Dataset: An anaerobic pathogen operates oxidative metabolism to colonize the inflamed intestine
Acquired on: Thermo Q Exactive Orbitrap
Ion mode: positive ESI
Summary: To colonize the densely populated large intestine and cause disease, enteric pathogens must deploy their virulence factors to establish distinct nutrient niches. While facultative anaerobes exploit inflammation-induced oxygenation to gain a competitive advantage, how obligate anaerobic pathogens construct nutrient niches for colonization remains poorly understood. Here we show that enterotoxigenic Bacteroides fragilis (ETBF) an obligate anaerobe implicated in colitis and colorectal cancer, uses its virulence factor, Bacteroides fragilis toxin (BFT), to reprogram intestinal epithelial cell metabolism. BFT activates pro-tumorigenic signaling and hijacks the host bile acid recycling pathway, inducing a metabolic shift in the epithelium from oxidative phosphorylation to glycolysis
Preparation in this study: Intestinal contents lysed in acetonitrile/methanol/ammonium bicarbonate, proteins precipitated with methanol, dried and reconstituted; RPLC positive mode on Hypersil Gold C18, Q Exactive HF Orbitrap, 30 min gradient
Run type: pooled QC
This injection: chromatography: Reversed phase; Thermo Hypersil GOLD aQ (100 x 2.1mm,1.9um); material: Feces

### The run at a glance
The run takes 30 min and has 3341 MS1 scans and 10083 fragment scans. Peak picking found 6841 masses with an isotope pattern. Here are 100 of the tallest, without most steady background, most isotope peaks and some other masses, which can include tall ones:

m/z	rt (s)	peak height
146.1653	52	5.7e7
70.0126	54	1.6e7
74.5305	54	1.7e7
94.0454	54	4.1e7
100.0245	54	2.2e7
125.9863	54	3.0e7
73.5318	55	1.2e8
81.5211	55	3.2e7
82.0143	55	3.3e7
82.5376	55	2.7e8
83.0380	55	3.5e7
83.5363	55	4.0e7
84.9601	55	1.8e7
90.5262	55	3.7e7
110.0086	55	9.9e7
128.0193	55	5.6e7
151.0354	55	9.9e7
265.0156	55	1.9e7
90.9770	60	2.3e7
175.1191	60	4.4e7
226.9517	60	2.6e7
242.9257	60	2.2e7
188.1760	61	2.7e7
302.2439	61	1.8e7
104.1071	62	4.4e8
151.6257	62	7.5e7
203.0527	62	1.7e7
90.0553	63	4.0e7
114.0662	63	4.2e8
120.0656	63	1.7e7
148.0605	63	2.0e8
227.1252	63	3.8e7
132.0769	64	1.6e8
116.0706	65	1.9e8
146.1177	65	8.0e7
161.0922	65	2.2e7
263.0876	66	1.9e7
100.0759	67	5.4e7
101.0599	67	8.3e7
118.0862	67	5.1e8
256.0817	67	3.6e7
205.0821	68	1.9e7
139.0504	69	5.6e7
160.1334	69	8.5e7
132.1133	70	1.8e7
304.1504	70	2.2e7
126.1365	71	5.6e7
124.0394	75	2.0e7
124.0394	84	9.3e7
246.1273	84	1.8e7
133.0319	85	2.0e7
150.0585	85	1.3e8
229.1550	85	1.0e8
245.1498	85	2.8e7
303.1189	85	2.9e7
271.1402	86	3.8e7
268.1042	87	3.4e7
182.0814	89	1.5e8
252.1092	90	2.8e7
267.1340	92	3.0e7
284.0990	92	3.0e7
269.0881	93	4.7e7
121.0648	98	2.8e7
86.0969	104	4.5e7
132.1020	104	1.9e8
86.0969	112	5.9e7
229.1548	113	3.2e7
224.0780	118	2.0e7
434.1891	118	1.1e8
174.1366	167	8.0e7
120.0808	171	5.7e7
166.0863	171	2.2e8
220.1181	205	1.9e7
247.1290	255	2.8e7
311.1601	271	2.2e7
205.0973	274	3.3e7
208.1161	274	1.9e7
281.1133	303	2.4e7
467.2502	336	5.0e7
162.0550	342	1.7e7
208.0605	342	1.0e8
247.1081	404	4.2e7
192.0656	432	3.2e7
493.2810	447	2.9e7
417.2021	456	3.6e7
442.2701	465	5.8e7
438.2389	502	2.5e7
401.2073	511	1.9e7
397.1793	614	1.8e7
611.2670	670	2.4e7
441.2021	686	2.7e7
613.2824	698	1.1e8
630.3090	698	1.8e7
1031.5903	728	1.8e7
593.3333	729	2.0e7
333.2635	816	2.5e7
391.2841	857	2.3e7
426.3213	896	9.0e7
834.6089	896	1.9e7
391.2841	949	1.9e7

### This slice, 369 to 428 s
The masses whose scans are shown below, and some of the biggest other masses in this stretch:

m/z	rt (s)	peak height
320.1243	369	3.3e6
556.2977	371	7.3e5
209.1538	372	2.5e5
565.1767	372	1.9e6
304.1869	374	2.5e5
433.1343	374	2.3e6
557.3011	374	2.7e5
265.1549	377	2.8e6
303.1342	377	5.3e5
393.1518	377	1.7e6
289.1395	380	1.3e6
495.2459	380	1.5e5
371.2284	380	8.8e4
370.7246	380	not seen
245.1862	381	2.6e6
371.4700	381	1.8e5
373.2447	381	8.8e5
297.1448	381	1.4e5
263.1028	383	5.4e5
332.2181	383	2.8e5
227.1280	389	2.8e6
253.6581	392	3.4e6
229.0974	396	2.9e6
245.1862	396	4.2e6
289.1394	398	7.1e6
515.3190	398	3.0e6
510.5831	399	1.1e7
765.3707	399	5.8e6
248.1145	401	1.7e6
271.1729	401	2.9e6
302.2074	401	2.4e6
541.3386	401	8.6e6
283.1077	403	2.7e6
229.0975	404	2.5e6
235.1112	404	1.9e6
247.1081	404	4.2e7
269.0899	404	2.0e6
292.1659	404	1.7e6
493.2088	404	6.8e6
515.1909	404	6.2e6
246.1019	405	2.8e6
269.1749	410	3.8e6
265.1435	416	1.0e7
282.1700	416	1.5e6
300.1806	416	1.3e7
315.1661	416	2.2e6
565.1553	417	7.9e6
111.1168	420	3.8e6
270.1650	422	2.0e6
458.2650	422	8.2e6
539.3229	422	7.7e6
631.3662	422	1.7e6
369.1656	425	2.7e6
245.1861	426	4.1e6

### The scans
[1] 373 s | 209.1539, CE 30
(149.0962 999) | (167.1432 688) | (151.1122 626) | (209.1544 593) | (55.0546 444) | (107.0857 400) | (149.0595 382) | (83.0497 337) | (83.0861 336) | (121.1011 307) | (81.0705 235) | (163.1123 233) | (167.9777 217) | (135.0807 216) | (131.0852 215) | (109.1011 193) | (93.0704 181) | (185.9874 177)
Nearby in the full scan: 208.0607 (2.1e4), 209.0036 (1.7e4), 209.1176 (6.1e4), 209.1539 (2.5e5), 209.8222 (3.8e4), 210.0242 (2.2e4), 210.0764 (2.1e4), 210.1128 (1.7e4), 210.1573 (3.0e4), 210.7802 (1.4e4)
Likely formula C13H20O2 ([M+H]+, ion C13H21O2+).
Annotated peaks:
- 55.0546 C4H7+
- 81.0705 C6H9+
- 83.0497 C5H7O+
- 83.0861 C6H11+
- 93.0704 C7H9+
- 107.0857 C8H11+
- 109.1011 C8H13+
- 121.1011 C9H13+ (loss of C4H8O2)
- 131.0852 C10H11+
- 135.0807 C9H11O+ (loss of C4H10O)
- 149.0962 C10H13O+ (loss of C3H8O)
- 151.1122 C10H15O+ (loss of C3H6O)
- 163.1123 C11H15O+ (loss of C2H6O)
- 167.1432 C11H19O+ (loss of C2H2O)
- 209.1544 C13H21O2+ precursor
Chance of each structure for C13H20O2 [M+H]+:
- hydroxy-beta-ionone, CC(=O)C=CC1=C(C)CC(O)CC1(C)C (0.14)
- something else (0.86)

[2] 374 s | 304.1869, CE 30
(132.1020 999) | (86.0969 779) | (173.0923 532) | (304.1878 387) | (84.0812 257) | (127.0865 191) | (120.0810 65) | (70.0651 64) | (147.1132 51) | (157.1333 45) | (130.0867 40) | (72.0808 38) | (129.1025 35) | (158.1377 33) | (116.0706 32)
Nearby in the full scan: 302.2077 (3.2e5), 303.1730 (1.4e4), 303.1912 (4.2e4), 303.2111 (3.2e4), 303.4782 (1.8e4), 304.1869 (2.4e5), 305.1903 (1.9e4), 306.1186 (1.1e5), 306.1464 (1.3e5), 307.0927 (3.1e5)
Tentative composition C13H26N3O5+.
Annotated peaks:
- 70.0651 C4H8N+
- 84.0812 C5H10N+
- 86.0969 C5H12N+
- 120.0810 C8H10N+
- 127.0865 C6H11N2O+
- 130.0867 C6H12NO2+
- 132.1020 C6H14NO2+
- 147.1132 C6H15N2O2+
- 157.1333 C8H17N2O+
- 173.0923 C7H13N2O3+
- 304.1878 C13H26N3O5+ precursor

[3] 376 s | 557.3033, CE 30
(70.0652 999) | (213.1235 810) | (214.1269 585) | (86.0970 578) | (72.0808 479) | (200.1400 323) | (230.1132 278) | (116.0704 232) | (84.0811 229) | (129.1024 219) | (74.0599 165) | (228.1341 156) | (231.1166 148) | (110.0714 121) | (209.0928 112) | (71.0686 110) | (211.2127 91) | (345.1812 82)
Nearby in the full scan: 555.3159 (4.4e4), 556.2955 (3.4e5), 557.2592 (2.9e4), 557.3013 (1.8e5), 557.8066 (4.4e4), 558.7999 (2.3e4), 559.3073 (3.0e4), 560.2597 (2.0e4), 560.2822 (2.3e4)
Likely formula C25H41N5O9 ([M+H]+, ion C25H42N5O9+). Likely class: Polypeptides. What was isolated is the M+1 isotope of that ion.

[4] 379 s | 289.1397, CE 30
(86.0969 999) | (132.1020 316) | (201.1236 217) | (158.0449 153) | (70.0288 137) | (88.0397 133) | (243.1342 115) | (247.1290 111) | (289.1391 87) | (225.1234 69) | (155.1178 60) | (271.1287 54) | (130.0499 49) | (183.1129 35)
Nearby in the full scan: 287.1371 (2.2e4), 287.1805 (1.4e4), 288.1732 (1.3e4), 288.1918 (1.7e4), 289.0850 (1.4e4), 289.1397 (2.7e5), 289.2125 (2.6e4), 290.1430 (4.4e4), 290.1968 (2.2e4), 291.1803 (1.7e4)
Likely formula C12H20N2O6 ([M+H]+, ion C12H21N2O6+). Likely class: Carboxylic acids and derivatives.
Annotated peaks:
- 70.0288 C3H4NO+
- 86.0969 C5H12N+
- 88.0397 C3H6NO2+
- 130.0499 C5H8NO3+
- 132.1020 C6H14NO2+
- 155.1178 C8H15N2O+
- 158.0449 C6H8NO4+
- 201.1236 C9H17N2O3+ (loss of C3H4O3)
- 225.1234 C11H17N2O3+ (loss of CH2O2 + H2O)
- 243.1342 C11H19N2O4+ (loss of CH2O2)
- 247.1290 C10H19N2O5+ (loss of C2H2O)
- 271.1287 C12H19N2O5+ (loss of H2O)
- 289.1391 C12H21N2O6+ precursor

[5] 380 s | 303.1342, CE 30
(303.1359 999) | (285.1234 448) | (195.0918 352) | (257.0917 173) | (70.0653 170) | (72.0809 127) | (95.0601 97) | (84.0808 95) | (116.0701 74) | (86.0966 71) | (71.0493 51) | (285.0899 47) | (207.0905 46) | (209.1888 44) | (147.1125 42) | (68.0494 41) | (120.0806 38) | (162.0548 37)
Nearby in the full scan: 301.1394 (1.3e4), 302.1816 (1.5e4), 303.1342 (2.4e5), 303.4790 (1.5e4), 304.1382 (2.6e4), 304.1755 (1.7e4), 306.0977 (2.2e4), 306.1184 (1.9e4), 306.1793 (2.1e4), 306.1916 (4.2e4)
Likely formula C16H18N2O4 ([M+H]+, ion C16H19N2O4+).
Annotated peaks:
- 68.0494 C4H6N+
- 70.0653 C4H8N+
- 71.0493 C4H7O+
- 72.0809 C4H10N+
- 84.0808 C5H10N+
- 86.0966 C5H12N+
- 95.0601 C5H7N2+
- 116.0701 C5H10NO2+
- 120.0806 C8H10N+
- 162.0548 C9H8NO2+
- 195.0918 C13H11N2+
- 257.0917 C14H13N2O3+ (loss of C2H6O)
- 285.1234 C16H17N2O3+ (loss of H2O)
- 303.1359 C16H19N2O4+ precursor
Chance of each structure for C16H18N2O4 [M+H]+:
- Aspergillspin B, OCC(O)C(O)CC(O)c1nccc2c1[nH]c1ccccc12 (0.53)
- something else (0.47)

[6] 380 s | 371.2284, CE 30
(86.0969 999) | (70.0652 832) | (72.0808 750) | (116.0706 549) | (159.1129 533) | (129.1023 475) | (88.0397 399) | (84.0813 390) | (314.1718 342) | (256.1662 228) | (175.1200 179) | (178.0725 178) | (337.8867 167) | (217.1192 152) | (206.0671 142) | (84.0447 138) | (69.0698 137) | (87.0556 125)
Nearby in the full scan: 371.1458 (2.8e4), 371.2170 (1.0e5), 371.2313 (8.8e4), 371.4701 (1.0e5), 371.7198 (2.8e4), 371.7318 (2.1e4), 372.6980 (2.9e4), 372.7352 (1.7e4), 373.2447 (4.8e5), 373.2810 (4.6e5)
Fragments with one fitting formula: 159.1129 C7H15N2O2+, 129.1023 C6H13N2O+, 116.0706 C5H10NO2+, 88.0397 C3H6NO2+, 87.0556 C3H7N2O+, 86.0969 C5H12N+, 84.0813 C5H10N+, 84.0447 C4H6NO+, 72.0808 C4H10N+, 70.0652 C4H8N+, 69.0698 C5H9+. Possible markers: 86.0969 (leucine or isoleucine immonium), 84.0813 (lysine or pipecolate immonium), 70.0652 (proline immonium). The spectrum may be mixed.

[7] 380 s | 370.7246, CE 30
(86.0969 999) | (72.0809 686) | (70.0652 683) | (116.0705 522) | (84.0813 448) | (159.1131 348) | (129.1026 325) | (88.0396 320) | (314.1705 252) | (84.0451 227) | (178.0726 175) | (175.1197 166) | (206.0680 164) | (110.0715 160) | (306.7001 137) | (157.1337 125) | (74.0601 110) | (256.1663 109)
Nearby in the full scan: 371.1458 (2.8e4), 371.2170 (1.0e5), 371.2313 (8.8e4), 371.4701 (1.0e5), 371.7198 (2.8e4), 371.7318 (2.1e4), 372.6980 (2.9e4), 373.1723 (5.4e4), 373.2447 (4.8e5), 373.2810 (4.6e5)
Fragments with one fitting formula: 159.1131 C7H15N2O2+, 157.1337 C8H17N2O+, 129.1026 C6H13N2O+, 116.0705 C5H10NO2+, 110.0715 C5H8N3+, 88.0396 C3H6NO2+, 86.0969 C5H12N+, 84.0813 C5H10N+, 74.0601 C3H8NO+, 72.0809 C4H10N+, 70.0652 C4H8N+. Possible markers: 110.0715 (histidine immonium), 86.0969 (leucine or isoleucine immonium), 84.0813 (lysine or pipecolate immonium).

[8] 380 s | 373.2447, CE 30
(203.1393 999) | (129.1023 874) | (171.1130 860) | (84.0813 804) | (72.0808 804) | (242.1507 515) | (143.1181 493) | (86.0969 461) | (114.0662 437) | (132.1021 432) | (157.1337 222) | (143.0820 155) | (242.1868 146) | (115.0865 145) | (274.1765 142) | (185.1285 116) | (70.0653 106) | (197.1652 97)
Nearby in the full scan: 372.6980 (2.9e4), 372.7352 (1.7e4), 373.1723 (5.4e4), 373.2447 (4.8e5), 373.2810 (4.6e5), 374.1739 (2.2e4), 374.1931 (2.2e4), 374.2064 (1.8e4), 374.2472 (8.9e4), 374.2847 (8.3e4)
Likely formula C17H32N4O5 ([M+H]+, ion C17H33N4O5+). Likely class: Polypeptides.
Annotated peaks:
- 70.0653 C4H8N+
- 72.0808 C4H10N+
- 84.0813 C5H10N+
- 86.0969 C5H12N+
- 114.0662 C4H8N3O+
- 115.0865 C5H11N2O+
- 129.1023 C6H13N2O+
- 132.1021 C6H14NO2+
- 143.0820 C6H11N2O2+
- 143.1181 C7H15N2O+
- 157.1337 C8H17N2O+
- 171.1130 C8H15N2O2+
- 185.1285 C9H17N2O2+
- 197.1652 C11H21N2O+
- 203.1393 C9H19N2O3+
- 242.1507 C11H20N3O3+
- 242.1868 C12H24N3O2+
- 274.1765 C12H24N3O4+ (loss of C5H9NO)

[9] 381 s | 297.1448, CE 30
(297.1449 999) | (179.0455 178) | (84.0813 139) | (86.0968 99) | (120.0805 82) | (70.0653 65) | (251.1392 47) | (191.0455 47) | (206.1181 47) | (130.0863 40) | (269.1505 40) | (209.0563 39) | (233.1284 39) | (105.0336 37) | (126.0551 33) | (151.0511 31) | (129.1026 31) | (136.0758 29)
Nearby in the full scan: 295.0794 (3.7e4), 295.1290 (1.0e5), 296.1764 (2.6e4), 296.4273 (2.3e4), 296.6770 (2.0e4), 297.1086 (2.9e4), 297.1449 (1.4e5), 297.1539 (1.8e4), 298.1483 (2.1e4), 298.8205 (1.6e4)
Tentative composition C14H21N2O5+.
Annotated peaks:
- 70.0653 C4H8N+
- 84.0813 C5H10N+
- 86.0968 C5H12N+
- 105.0336 C7H5O+
- 120.0805 C8H10N+
- 126.0551 C6H8NO2+
- 129.1026 C6H13N2O+
- 130.0863 C6H12NO2+
- 136.0758 C8H10NO+
- 151.0511 C7H7N2O2+
- 179.0455 C8H7N2O3+
- 206.1181 C12H16NO2+ (loss of C2H5NO3)
- 209.0563 C9H9N2O4+ (loss of C5H12O)
- 233.1284 C13H17N2O2+ (loss of CH2O2 + H2O)
- 251.1392 C13H19N2O3+ (loss of CH2O2)
- 269.1505 C13H21N2O4+ (loss of CO)
- 297.1449 C14H21N2O5+ precursor

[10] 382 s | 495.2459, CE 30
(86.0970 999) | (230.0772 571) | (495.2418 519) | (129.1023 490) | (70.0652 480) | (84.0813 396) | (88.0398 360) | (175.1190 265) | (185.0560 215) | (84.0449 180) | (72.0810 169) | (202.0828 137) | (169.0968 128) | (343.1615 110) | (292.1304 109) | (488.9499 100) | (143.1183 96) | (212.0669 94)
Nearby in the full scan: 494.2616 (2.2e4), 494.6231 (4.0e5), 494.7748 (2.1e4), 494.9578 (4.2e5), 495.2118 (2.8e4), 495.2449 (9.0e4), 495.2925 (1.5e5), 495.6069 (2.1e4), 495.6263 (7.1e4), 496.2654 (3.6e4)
Fragments with one fitting formula: 143.1183 C7H15N2O+, 129.1023 C6H13N2O+, 88.0398 C3H6NO2+, 86.0970 C5H12N+, 84.0813 C5H10N+, 84.0449 C4H6NO+, 72.0810 C4H10N+, 70.0652 C4H8N+. Possible markers: 86.0970 (leucine or isoleucine immonium), 84.0813 (lysine or pipecolate immonium), 84.0449 (glutamate or glutamine fragment). The spectrum may be mixed.

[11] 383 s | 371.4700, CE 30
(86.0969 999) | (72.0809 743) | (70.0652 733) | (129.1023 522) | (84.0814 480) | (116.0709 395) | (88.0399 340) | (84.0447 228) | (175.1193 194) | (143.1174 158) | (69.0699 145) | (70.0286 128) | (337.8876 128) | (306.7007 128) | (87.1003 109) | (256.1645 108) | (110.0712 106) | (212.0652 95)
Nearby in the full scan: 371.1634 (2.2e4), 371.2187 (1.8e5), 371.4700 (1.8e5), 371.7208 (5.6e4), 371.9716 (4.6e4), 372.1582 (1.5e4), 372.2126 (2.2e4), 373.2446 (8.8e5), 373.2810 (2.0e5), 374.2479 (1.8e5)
Fragments with one fitting formula: 129.1023 C6H13N2O+, 116.0709 C5H10NO2+, 110.0712 C5H8N3+, 88.0399 C3H6NO2+, 86.0969 C5H12N+, 84.0814 C5H10N+, 84.0447 C4H6NO+, 72.0809 C4H10N+, 70.0652 C4H8N+, 70.0286 C3H4NO+, 69.0699 C5H9+. Possible markers: 86.0969 (leucine or isoleucine immonium), 84.0814 (lysine or pipecolate immonium), 84.0447 (glutamate or glutamine fragment). The spectrum may be mixed.

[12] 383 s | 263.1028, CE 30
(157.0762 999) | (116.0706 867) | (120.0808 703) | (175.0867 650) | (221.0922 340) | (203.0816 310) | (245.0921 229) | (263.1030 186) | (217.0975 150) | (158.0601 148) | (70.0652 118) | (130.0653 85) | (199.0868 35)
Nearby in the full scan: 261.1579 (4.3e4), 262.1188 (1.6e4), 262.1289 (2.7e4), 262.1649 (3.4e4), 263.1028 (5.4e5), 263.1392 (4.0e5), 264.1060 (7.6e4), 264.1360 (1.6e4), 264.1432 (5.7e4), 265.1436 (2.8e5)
Likely formula C13H14N2O4 ([M+H]+, ion C13H15N2O4+).
Annotated peaks:
- 70.0652 C4H8N+
- 116.0706 C5H10NO2+
- 120.0808 C8H10N+
- 130.0653 C9H8N+
- 157.0762 C10H9N2+
- 158.0601 C10H8NO+
- 175.0867 C10H11N2O+ (loss of C3H4O3)
- 203.0816 C11H11N2O2+ (loss of C2H4O2)
- 217.0975 C12H13N2O2+ (loss of CH2O2)
- 221.0922 C11H13N2O3+ (loss of C2H2O)
- 245.0921 C13H13N2O3+ (loss of H2O)
- 263.1030 C13H15N2O4+ precursor
Chance of each structure for C13H14N2O4 [M+H]+:
- CC(=O)N1C(C(=O)O)CC2(O)c3ccccc3NC12 (0.16)
- something else (0.84)

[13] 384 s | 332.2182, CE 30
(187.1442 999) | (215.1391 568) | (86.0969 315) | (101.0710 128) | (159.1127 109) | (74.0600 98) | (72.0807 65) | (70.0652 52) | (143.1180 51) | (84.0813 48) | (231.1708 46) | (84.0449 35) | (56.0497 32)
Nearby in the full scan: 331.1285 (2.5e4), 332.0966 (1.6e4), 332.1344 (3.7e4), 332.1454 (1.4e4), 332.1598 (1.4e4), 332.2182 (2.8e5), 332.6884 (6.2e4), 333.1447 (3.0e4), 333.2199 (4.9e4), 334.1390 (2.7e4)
Likely formula C15H29N3O5 ([M+H]+, ion C15H30N3O5+). Likely class: Carboxylic acids and derivatives.
Annotated peaks:
- 70.0652 C4H8N+
- 72.0807 C4H10N+
- 74.0600 C3H8NO+
- 84.0813 C5H10N+
- 86.0969 C5H12N+
- 101.0710 C4H9N2O+
- 143.1180 C7H15N2O+
- 159.1127 C7H15N2O2+
- 187.1442 C9H19N2O2+
- 215.1391 C10H19N2O3+
- 231.1708 C11H23N2O3+
Chance of each structure for C15H29N3O5 [M+H]+:
- Thr-Leu-Val, CC(C)CC(NC(=O)C(N)C(C)O)C(=O)NC(C(=O)O)C(C)C (0.16)
- Thr-Ile-Val, CCC(C)C(NC(=O)C(N)C(C)O)C(=O)NC(C(=O)O)C(C)C (0.11)
- something else (0.73)

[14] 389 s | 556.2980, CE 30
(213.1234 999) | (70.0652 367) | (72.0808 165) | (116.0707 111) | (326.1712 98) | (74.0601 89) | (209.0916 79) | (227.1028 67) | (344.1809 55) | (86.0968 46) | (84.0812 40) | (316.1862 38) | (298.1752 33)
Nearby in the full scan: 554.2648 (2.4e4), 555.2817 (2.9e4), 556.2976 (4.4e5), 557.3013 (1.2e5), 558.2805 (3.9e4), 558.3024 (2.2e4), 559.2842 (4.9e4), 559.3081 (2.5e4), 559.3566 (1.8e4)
Likely formula C25H41N5O9 ([M+H]+, ion C25H42N5O9+). Likely class: Polypeptides.
Annotated peaks:
- 70.0652 C4H8N+
- 72.0808 C4H10N+
- 74.0601 C3H8NO+
- 86.0968 C5H12N+
- 116.0707 C5H10NO2+
- 209.0916 C10H13N2O3+
- 213.1234 C10H17N2O3+
- 227.1028 C10H15N2O4+
- 326.1712 C15H24N3O5+
- 344.1809 C15H26N3O6+
Chance of each structure for C25H41N5O9 [M+H]+:
- CC(=O)NC(C(=O)NC(C(=O)NC(C(=O)N1CCCC1C(=O)N1CCCC1C(=O)O)C(C)C)C(C)O)C(C)O (in silico) (0.20)
- something else (0.80)

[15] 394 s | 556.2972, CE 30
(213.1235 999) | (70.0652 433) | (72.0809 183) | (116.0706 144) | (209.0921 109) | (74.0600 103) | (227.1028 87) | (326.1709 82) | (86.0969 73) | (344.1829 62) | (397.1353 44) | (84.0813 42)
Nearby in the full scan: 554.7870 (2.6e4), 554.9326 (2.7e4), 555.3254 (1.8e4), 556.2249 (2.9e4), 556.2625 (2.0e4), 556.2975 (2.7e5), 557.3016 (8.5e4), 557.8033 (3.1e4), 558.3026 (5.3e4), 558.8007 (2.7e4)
Likely formula C25H41N5O9 ([M+H]+, ion C25H42N5O9+). Likely class: Polypeptides.
Annotated peaks:
- 70.0652 C4H8N+
- 72.0809 C4H10N+
- 74.0600 C3H8NO+
- 84.0813 C5H10N+
- 86.0969 C5H12N+
- 116.0706 C5H10NO2+
- 209.0921 C10H13N2O3+
- 213.1235 C10H17N2O3+
- 227.1028 C10H15N2O4+
- 326.1709 C15H24N3O5+
- 344.1829 C15H26N3O6+
- 397.1353 C16H21N4O8+
Chance of each structure for C25H41N5O9 [M+H]+:
- CC(=O)NC(C(=O)NC(C(=O)NC(C(=O)N1CCCC1C(=O)N1CCCC1C(=O)O)C(C)C)C(C)O)C(C)O (in silico) (0.20)
- something else (0.80)

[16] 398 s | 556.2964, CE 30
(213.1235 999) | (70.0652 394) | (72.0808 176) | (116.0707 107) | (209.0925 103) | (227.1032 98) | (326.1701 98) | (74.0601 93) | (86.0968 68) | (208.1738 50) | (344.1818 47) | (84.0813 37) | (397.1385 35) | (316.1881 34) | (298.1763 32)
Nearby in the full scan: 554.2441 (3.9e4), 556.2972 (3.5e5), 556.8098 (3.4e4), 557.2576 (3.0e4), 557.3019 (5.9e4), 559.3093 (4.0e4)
Likely formula C25H41N5O9 ([M+H]+, ion C25H42N5O9+). Likely class: Polypeptides.
Annotated peaks:
- 70.0652 C4H8N+
- 72.0808 C4H10N+
- 74.0601 C3H8NO+
- 86.0968 C5H12N+
- 116.0707 C5H10NO2+
- 209.0925 C10H13N2O3+
- 213.1235 C10H17N2O3+
- 227.1032 C10H15N2O4+
- 344.1818 C15H26N3O6+
Chance of each structure for C25H41N5O9 [M+H]+:
- CC(=O)NC(C(=O)NC(C(=O)NC(C(=O)N1CCCC1C(=O)N1CCCC1C(=O)O)C(C)C)C(C)O)C(C)O (in silico) (0.20)
- something else (0.80)

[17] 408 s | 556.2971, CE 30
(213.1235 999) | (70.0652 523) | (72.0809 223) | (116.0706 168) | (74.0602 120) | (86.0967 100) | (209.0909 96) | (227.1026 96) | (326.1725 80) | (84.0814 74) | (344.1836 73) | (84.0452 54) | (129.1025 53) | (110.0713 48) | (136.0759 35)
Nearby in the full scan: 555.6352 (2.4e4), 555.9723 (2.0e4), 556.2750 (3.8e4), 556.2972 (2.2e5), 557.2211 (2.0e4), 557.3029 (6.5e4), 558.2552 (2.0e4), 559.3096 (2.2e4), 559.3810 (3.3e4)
Likely formula C25H41N5O9 ([M+H]+, ion C25H42N5O9+). Likely class: Polypeptides.
Annotated peaks:
- 70.0652 C4H8N+
- 72.0809 C4H10N+
- 74.0602 C3H8NO+
- 84.0452 C4H6NO+
- 84.0814 C5H10N+
- 86.0967 C5H12N+
- 110.0713 C5H8N3+
- 116.0706 C5H10NO2+
- 129.1025 C6H13N2O+
- 213.1235 C10H17N2O3+
- 227.1026 C10H15N2O4+
Chance of each structure for C25H41N5O9 [M+H]+:
- CC(=O)NC(C(=O)NC(C(=O)NC(C(=O)N1CCCC1C(=O)N1CCCC1C(=O)O)C(C)C)C(C)O)C(C)O (in silico) (0.20)
- something else (0.80)

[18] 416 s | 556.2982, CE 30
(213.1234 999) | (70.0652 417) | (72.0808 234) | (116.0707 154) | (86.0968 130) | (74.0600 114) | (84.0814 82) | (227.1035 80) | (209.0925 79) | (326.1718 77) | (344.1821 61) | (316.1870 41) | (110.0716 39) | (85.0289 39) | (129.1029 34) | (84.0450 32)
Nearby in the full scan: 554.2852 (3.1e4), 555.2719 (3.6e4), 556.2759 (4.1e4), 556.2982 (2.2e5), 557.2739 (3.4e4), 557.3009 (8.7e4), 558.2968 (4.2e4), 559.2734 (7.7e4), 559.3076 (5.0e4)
Likely formula C25H41N5O9 ([M+H]+, ion C25H42N5O9+). Likely class: Polypeptides.
Annotated peaks:
- 70.0652 C4H8N+
- 72.0808 C4H10N+
- 74.0600 C3H8NO+
- 84.0814 C5H10N+
- 86.0968 C5H12N+
- 116.0707 C5H10NO2+
- 209.0925 C10H13N2O3+
- 213.1234 C10H17N2O3+
- 227.1035 C10H15N2O4+
- 316.1870 C14H26N3O5+
- 326.1718 C15H24N3O5+
- 344.1821 C15H26N3O6+
Chance of each structure for C25H41N5O9 [M+H]+:
- CC(=O)NC(C(=O)NC(C(=O)NC(C(=O)N1CCCC1C(=O)N1CCCC1C(=O)O)C(C)C)C(C)O)C(C)O (in silico) (0.20)
- something else (0.80)

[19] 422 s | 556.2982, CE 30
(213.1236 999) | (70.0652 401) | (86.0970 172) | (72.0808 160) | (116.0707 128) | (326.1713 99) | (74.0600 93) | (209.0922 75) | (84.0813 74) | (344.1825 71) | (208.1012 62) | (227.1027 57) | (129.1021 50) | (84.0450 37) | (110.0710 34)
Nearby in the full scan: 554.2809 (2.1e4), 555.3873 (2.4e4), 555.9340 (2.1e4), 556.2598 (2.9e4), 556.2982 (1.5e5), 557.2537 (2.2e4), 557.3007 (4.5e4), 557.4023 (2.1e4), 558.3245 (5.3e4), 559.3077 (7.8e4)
Likely formula C25H41N5O9 ([M+H]+, ion C25H42N5O9+). Likely class: Polypeptides.
Annotated peaks:
- 70.0652 C4H8N+
- 72.0808 C4H10N+
- 74.0600 C3H8NO+
- 84.0813 C5H10N+
- 86.0970 C5H12N+
- 116.0707 C5H10NO2+
- 129.1021 C6H13N2O+
- 209.0922 C10H13N2O3+
- 213.1236 C10H17N2O3+
- 227.1027 C10H15N2O4+
- 326.1713 C15H24N3O5+
- 344.1825 C15H26N3O6+
Chance of each structure for C25H41N5O9 [M+H]+:
- CC(=O)NC(C(=O)NC(C(=O)NC(C(=O)N1CCCC1C(=O)N1CCCC1C(=O)O)C(C)C)C(C)O)C(C)O (in silico) (0.20)
- something else (0.80)

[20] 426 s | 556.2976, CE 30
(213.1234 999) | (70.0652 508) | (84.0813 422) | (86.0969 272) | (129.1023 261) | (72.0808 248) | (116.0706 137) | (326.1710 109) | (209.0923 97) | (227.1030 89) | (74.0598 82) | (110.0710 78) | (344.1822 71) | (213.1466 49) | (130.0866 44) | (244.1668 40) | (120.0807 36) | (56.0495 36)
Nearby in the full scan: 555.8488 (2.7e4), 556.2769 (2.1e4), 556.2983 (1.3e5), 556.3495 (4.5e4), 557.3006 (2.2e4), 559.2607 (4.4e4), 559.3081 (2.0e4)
Likely formula C25H41N5O9 ([M+H]+, ion C25H42N5O9+). Likely class: Polypeptides.
Annotated peaks:
- 70.0652 C4H8N+
- 72.0808 C4H10N+
- 74.0598 C3H8NO+
- 84.0813 C5H10N+
- 86.0969 C5H12N+
- 110.0710 C5H8N3+
- 116.0706 C5H10NO2+
- 129.1023 C6H13N2O+
- 130.0866 C6H12NO2+
- 209.0923 C10H13N2O3+
- 213.1234 C10H17N2O3+
- 227.1030 C10H15N2O4+
- 326.1710 C15H24N3O5+
- 344.1822 C15H26N3O6+
Chance of each structure for C25H41N5O9 [M+H]+:
- CC(=O)NC(C(=O)NC(C(=O)NC(C(=O)N1CCCC1C(=O)N1CCCC1C(=O)O)C(C)C)C(C)O)C(C)O (in silico) (0.20)
- something else (0.80)

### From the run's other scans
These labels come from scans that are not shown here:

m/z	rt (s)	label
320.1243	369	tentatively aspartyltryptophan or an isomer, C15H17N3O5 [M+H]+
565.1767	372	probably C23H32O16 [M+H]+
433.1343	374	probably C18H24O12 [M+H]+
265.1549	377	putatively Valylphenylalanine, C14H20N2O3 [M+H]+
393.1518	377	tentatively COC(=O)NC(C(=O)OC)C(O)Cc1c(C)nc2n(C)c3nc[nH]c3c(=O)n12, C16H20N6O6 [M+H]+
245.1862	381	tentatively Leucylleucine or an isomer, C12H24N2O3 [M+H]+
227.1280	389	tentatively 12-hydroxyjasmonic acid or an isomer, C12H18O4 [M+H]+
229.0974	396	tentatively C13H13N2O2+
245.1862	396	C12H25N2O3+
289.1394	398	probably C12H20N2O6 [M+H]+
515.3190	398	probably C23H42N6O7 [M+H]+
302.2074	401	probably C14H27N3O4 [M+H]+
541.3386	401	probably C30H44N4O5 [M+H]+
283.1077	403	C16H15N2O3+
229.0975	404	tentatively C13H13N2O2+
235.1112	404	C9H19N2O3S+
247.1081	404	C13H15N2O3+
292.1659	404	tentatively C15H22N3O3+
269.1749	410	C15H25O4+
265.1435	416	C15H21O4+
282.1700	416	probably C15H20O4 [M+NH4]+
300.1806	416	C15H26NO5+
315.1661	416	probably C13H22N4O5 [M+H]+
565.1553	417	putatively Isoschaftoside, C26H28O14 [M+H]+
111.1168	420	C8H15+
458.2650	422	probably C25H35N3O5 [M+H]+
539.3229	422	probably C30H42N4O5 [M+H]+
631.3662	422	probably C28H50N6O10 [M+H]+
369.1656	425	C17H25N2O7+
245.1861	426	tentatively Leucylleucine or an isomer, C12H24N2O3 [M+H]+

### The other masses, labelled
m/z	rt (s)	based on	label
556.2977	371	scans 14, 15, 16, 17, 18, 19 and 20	probably C25H41N5O9 [M+H]+
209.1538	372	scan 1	probably C13H20O2 [M+H]+
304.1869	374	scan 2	tentatively C13H26N3O5+
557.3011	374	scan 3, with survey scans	probably an isotope peak of 556.2977
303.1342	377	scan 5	probably C16H18N2O4 [M+H]+
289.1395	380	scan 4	probably C12H20N2O6 [M+H]+
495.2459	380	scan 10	unassigned
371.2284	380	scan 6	unassigned
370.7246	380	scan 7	unassigned
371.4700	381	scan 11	unassigned
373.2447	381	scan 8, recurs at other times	probably C17H32N4O5 [M+H]+ (perhaps background, or a peak's tail)
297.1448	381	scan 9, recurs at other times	tentatively C14H21N2O5+ (perhaps background, or a peak's tail)
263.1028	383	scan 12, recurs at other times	probably C13H14N2O4 [M+H]+ (perhaps background, or a peak's tail)
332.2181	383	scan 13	probably C15H29N3O5 [M+H]+
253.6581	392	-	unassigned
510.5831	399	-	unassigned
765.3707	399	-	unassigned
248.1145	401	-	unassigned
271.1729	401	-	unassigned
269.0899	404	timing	probably [M+Na]+ of the molecule that gives 247.1081 (C13H14N2O3)
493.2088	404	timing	probably [2M+H]+ of the molecule that gives 247.1081 (C13H14N2O3)
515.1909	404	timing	probably [2M+Na]+ of the molecule that gives 247.1081 (C13H14N2O3)
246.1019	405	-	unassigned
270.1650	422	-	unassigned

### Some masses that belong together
- At 404 s, 4 masses probably come from one molecule, C13H14N2O3: 247.1081 [M+H]+, 269.0899 [M+Na]+, 493.2088 [2M+H]+ and 515.1909 [2M+Na]+.